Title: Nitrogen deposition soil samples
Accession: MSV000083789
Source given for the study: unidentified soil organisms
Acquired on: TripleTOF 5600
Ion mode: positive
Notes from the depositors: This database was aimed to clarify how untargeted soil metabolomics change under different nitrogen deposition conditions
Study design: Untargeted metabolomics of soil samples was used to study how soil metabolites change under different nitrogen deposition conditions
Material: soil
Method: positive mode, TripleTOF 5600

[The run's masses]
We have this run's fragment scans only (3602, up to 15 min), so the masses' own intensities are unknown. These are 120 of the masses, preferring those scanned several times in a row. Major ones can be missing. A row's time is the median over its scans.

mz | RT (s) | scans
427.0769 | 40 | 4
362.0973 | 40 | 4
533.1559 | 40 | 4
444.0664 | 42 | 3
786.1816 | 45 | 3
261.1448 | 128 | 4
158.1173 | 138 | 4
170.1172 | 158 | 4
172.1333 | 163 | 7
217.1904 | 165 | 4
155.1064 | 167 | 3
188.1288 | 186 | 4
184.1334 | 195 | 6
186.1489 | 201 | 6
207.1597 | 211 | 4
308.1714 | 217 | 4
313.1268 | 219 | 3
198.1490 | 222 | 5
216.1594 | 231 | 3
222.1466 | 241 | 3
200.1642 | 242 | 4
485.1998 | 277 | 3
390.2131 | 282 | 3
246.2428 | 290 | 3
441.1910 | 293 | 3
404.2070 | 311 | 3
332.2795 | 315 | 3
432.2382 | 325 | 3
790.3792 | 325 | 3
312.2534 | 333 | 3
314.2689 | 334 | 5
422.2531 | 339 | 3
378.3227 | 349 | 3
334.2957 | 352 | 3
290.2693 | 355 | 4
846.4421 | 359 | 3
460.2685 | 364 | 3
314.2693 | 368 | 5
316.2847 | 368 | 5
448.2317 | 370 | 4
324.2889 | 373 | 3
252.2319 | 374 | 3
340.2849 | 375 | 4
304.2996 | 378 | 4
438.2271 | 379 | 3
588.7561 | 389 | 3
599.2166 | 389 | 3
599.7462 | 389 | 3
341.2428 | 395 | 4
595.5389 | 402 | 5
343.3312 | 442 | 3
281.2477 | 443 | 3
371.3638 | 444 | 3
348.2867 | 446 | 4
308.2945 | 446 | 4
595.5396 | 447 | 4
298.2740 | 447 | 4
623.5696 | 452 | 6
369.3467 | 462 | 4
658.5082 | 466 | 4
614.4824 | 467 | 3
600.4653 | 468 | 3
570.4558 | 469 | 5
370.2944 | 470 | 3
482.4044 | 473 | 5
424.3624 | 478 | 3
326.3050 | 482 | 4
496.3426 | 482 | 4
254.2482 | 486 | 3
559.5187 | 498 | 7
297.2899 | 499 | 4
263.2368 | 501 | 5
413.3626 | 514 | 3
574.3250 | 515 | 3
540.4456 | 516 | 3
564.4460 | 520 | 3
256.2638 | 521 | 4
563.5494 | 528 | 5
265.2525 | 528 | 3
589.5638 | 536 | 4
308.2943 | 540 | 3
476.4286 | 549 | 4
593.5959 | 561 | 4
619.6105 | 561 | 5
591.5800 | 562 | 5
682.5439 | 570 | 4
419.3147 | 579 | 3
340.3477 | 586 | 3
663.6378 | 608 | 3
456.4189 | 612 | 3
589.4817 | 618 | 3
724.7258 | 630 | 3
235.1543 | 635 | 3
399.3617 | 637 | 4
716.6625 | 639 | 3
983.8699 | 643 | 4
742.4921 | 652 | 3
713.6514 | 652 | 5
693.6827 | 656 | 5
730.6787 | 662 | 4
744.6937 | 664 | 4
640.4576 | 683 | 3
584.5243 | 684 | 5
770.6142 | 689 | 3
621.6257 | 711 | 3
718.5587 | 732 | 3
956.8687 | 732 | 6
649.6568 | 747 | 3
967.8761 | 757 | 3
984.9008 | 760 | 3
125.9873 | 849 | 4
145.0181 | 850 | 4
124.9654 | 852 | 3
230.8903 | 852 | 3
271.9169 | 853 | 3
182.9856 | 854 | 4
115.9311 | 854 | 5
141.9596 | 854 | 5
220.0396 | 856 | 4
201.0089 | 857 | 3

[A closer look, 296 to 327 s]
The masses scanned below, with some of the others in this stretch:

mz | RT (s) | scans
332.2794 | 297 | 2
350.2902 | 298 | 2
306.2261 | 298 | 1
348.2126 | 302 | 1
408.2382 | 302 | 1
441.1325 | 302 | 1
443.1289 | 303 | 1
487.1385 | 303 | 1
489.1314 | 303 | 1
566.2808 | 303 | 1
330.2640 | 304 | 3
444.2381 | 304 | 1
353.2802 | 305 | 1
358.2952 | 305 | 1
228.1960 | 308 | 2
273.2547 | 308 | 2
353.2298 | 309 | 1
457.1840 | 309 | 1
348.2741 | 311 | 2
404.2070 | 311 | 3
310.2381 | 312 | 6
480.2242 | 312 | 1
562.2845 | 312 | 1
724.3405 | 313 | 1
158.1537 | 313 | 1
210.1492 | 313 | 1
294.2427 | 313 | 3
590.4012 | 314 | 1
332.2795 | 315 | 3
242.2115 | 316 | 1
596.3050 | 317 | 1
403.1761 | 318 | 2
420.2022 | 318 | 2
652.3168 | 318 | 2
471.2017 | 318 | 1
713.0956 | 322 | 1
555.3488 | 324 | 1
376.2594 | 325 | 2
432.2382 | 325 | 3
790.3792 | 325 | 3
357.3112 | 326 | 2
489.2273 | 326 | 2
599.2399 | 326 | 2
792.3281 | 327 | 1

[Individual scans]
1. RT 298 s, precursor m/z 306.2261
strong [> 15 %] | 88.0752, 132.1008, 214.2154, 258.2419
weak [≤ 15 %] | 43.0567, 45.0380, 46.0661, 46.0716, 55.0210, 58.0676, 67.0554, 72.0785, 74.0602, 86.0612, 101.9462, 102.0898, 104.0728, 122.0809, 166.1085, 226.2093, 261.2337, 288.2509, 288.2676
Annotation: Ranked ion formulas (unconfirmed): C15H32NO5+ 0.60. Assuming C15H32NO5+: peaks explained: 214.2154 C13H28NO+, 166.1085 C6H16NO4+.

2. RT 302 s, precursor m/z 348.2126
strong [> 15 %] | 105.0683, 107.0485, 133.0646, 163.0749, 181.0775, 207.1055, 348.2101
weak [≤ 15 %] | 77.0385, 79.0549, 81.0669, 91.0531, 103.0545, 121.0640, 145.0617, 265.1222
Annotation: Best ion formula, uncertain: C20H30NO4+.
Fragment ions:
  77.0385 C6H5+
  79.0549 C6H7+
  91.0531 C7H7+
  103.0545 C8H7+
  107.0485 C7H7O+
  121.0640 C8H9O+
  133.0646 C9H9O+
  163.0749 C10H11O2+

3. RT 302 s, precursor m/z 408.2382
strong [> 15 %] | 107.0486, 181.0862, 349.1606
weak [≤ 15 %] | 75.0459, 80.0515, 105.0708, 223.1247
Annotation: Best ion formula, uncertain: C22H34NO6+.
Fragment ions:
  107.0486 C7H7O+
  181.0862 C10H13O3+

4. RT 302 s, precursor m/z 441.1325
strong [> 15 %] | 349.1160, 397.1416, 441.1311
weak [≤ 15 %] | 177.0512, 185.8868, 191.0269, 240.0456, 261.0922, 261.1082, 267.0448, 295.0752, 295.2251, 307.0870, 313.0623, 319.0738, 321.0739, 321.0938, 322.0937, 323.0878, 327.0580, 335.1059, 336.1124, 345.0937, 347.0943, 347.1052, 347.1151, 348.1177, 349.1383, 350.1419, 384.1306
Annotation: Precursor loses CO2 to 397.1416, C6H10O4 to 295.0752. Ranked ion formulas (unconfirmed): C19H25N2O8S+ 0.09.

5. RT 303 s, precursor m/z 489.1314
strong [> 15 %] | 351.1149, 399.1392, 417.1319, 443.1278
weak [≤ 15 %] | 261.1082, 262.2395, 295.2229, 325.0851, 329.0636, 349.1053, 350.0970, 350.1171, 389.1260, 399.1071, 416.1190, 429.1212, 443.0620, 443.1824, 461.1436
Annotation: Precursor loses CH2O2 to 443.1278. Ranked ion formulas (unconfirmed): C23H25N2O8S+ 0.42.

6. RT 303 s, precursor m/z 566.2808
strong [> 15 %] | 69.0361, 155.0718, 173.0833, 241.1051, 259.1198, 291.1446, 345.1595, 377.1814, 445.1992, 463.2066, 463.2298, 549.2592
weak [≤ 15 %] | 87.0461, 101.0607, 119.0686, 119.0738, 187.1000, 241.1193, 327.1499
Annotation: Ion formula C25H44NO13+; adduct and structure open.
Fragment ions:
  101.0607 C5H9O2+
  155.0718 C8H11O3+
  241.1051 C12H17O5+
  259.1198 C12H19O6+
  291.1446 C13H23O7+
  377.1814 C17H29O9+
  549.2592 C25H41O13+ loss of NH3

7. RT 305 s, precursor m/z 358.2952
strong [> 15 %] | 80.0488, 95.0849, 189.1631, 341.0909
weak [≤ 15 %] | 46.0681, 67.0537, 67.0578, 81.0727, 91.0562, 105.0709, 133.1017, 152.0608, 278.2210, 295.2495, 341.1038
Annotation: Best ion formula, uncertain: C20H40NO4+. The call may need more than this one scan.
Fragment ions:
  80.0488 C5H6N+
  95.0849 C7H11+
  105.0709 C8H9+
  133.1017 C10H13+
  189.1631 C14H21+

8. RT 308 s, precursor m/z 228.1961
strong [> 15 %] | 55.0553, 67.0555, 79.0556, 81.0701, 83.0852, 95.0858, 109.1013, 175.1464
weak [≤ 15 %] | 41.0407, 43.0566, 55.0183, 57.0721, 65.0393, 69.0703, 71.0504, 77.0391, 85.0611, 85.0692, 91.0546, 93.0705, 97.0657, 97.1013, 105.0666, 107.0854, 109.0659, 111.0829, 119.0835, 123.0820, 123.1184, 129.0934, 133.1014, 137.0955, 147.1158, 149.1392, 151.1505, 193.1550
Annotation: Ion formula C13H26NO2+; adduct and structure open.
Fragment ions:
  55.0553 C4H7+
  67.0555 C5H7+
  69.0703 C5H9+
  77.0391 C6H5+
  79.0556 C6H7+
  81.0701 C6H9+
  83.0852 C6H11+
  91.0546 C7H7+
  93.0705 C7H9+
  95.0858 C7H11+
  97.0657 C6H9O+
  97.1013 C7H13+
  107.0854 C8H11+
  109.0659 C7H9O+
  109.1013 C8H13+
  123.0820 C8H11O+
  123.1184 C9H15+
  133.1014 C10H13+
  147.1158 C11H15+

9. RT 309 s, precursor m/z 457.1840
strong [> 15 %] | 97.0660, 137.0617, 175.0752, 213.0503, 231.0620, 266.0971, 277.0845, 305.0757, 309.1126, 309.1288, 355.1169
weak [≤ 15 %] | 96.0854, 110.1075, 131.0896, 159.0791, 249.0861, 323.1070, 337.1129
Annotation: Best ion formula, uncertain: C25H29O8+. A better scan would help confirm this.
Fragment ions:
  97.0660 C6H9O+
  159.0791 C11H11O+
  175.0752 C11H11O2+
  277.0845 C18H13O3+
  309.1126 C19H17O4+
  309.1288 C23H17O+
  323.1070 C23H15O2+
  355.1169 C20H19O6+

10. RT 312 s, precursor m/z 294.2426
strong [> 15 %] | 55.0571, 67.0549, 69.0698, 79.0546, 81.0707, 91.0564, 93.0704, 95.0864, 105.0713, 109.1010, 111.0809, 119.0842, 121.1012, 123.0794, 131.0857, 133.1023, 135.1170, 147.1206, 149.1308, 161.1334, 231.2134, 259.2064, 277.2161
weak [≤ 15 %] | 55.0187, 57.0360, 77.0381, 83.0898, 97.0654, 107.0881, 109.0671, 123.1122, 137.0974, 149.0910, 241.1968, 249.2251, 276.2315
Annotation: Ion formula C18H32NO2+; adduct and structure open.
Fragment ions:
  55.0187 C3H3O+
  67.0549 C5H7+
  69.0698 C5H9+
  77.0381 C6H5+
  79.0546 C6H7+
  81.0707 C6H9+
  93.0704 C7H9+
  95.0864 C7H11+
  97.0654 C6H9O+
  105.0713 C8H9+
  109.1010 C8H13+
  111.0809 C7H11O+
  119.0842 C9H11+
  121.1012 C9H13+
  123.0794 C8H11O+
  131.0857 C10H11+
  133.1023 C10H13+
  135.1170 C10H15+
  137.0974 C9H13O+
  161.1334 C12H17+
  241.1968 C18H25+ loss of 2 H2O + NH3
  259.2064 C18H27O+ loss of H2O + NH3
  276.2315 C18H30NO+ loss of H2O
  277.2161 C18H29O2+ loss of NH3

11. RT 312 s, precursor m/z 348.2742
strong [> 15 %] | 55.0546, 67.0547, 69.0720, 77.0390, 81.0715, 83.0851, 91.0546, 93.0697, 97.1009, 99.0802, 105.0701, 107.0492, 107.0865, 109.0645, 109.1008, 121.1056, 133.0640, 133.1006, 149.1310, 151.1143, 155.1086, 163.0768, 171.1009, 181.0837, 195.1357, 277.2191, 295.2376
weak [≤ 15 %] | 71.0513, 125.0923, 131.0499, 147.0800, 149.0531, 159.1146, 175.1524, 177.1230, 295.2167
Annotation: Best ion formula, uncertain: C18H38NO5+. Likely class: Fatty Acyls.
Fragment ions:
  55.0546 C4H7+
  67.0547 C5H7+
  77.0390 C6H5+
  81.0715 C6H9+
  83.0851 C6H11+
  91.0546 C7H7+
  93.0697 C7H9+
  97.1009 C7H13+
  99.0802 C6H11O+
  105.0701 C8H9+
  107.0492 C7H7O+
  107.0865 C8H11+
  109.0645 C7H9O+
  109.1008 C8H13+
  131.0499 C9H7O+
  133.0640 C9H9O+
  133.1006 C10H13+
  147.0800 C10H11O+
  163.0768 C10H11O2+
  171.1009 C9H15O3+
  277.2191 C18H29O2+

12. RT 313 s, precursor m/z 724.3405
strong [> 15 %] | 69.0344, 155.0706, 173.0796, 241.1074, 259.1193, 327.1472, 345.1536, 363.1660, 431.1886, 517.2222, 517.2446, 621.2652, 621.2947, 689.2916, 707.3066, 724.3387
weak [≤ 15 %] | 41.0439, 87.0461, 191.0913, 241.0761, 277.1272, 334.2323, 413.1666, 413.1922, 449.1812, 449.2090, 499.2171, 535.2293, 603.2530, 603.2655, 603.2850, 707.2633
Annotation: Ion formula C32H54NO17+; adduct and structure open. Likely class: Carboxylic acids and derivatives.
Fragment ions:
  69.0344 C4H5O+
  155.0706 C8H11O3+
  173.0796 C8H13O4+
  191.0913 C8H15O5+
  241.1074 C12H17O5+
  259.1193 C12H19O6+
  277.1272 C12H21O7+
  345.1536 C16H25O8+
  363.1660 C16H27O9+
  413.1666 C16H29O12+
  431.1886 C20H31O10+
  499.2171 C24H35O11+
  517.2446 C21H41O14+
  603.2530 C24H43O17+
  603.2850 C25H47O16+
  621.2947 C25H49O17+
  707.3066 C32H51O17+ loss of NH3
  724.3387 C32H54NO17+ precursor

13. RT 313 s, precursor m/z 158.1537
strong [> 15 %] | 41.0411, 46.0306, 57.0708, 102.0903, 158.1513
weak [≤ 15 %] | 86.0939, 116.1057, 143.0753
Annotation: Likely formula C9H19NO ([M+H]+, ion C9H20NO+). Likely class: Carboxylic acids and derivatives.
Fragment ions:
  57.0708 C4H9+
  102.0903 C5H12NO+ loss of C4H8
  116.1057 C6H14NO+ loss of C3H6

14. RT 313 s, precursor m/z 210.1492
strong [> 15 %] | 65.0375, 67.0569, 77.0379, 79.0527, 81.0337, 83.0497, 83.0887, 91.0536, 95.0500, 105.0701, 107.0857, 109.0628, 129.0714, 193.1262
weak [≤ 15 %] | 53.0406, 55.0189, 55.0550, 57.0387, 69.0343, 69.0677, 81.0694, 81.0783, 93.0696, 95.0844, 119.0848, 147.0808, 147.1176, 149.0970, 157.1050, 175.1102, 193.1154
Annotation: Ion formula C12H20NO2+; adduct and structure open.
Fragment ions:
  55.0550 C4H7+
  65.0375 C5H5+
  69.0343 C4H5O+
  77.0379 C6H5+
  81.0337 C5H5O+
  81.0694 C6H9+
  83.0497 C5H7O+
  91.0536 C7H7+
  93.0696 C7H9+
  95.0500 C6H7O+
  95.0844 C7H11+
  105.0701 C8H9+
  107.0857 C8H11+
  119.0848 C9H11+ loss of C3H9NO2
  129.0714 C10H9+
  147.0808 C10H11O+
  147.1176 C11H15+ loss of CH5NO2
  149.0970 C10H13O+ loss of C2H7NO
  175.1102 C12H15O+ loss of H2O + NH3

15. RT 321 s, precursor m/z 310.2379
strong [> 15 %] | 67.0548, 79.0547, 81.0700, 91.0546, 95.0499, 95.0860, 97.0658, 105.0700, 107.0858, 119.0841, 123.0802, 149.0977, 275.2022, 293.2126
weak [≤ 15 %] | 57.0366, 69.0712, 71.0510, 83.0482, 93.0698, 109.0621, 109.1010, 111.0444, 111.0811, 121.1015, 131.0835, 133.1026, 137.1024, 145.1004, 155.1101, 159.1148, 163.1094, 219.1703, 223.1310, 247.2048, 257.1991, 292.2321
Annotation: Ion formula C18H32NO3+; adduct and structure open.
Fragment ions:
  67.0548 C5H7+
  69.0712 C5H9+
  79.0547 C6H7+
  81.0700 C6H9+
  83.0482 C5H7O+
  91.0546 C7H7+
  93.0698 C7H9+
  95.0499 C6H7O+
  95.0860 C7H11+
  97.0658 C6H9O+
  105.0700 C8H9+
  107.0858 C8H11+
  109.1010 C8H13+
  111.0444 C6H7O2+
  111.0811 C7H11O+
  119.0841 C9H11+
  121.1015 C9H13+
  123.0802 C8H11O+
  133.1026 C10H13+
  145.1004 C11H13+
  149.0977 C10H13O+
  223.1310 C13H19O3+ loss of C5H13N
  247.2048 C17H27O+ loss of CH5NO2
  275.2022 C18H27O2+ loss of H2O + NH3
  293.2126 C18H29O3+ loss of NH3

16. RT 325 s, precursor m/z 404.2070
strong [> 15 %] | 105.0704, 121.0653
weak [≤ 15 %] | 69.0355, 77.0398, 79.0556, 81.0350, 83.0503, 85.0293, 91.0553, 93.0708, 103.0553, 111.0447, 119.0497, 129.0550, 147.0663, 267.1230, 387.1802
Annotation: Ion formula C22H30NO6+; adduct and structure open.
Fragment ions:
  93.0708 C7H9+
  105.0704 C8H9+
  121.0653 C8H9O+
  129.0550 C6H9O3+
  147.0663 C6H11O4+
  267.1230 C14H19O5+
  387.1802 C22H27O6+ loss of NH3

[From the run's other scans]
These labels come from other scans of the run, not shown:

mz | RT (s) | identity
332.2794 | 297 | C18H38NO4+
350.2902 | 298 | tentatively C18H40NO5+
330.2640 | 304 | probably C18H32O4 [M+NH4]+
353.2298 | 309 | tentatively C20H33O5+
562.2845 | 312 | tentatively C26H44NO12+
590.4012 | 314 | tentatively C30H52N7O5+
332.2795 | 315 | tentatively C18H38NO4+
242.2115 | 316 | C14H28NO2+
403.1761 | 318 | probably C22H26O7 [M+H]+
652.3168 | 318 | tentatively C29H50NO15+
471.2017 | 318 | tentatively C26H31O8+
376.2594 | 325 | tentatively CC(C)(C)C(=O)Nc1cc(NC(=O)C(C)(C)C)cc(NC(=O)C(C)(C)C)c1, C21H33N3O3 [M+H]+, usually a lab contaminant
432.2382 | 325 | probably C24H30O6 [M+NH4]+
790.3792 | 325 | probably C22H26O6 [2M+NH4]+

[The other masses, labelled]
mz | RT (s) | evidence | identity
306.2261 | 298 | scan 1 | unknown
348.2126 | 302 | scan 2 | tentatively C20H30NO4+
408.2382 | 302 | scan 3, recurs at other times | tentatively C22H34NO6+ (perhaps background, or a peak's tail)
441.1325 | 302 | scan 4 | unknown
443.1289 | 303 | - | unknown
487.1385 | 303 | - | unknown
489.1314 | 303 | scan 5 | unknown
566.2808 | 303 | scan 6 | C25H44NO13+
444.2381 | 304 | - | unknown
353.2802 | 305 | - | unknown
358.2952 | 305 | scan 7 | tentatively C20H40NO4+
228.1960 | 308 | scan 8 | C13H26NO2+
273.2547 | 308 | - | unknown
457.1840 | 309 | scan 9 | tentatively C25H29O8+
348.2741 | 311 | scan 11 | tentatively C18H38NO5+
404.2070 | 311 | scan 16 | C22H30NO6+
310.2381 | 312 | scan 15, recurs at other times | C18H32NO3+ (perhaps background, or a peak's tail)
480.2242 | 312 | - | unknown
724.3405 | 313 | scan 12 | C32H54NO17+
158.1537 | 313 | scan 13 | probably C9H19NO [M+H]+
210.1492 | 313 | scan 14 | C12H20NO2+
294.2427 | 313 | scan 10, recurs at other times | C18H32NO2+ (perhaps background, or a peak's tail)
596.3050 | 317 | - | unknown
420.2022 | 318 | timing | probably [M+NH4]+ of the molecule that gives 403.1761 (C22H26O7)
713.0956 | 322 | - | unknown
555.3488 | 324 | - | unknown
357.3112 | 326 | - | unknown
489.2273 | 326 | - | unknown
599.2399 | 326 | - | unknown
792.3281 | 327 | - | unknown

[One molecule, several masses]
- At 318 s, 2 masses probably come from one molecule, C22H26O7: 403.1761 [M+H]+ and 420.2022 [M+NH4]+.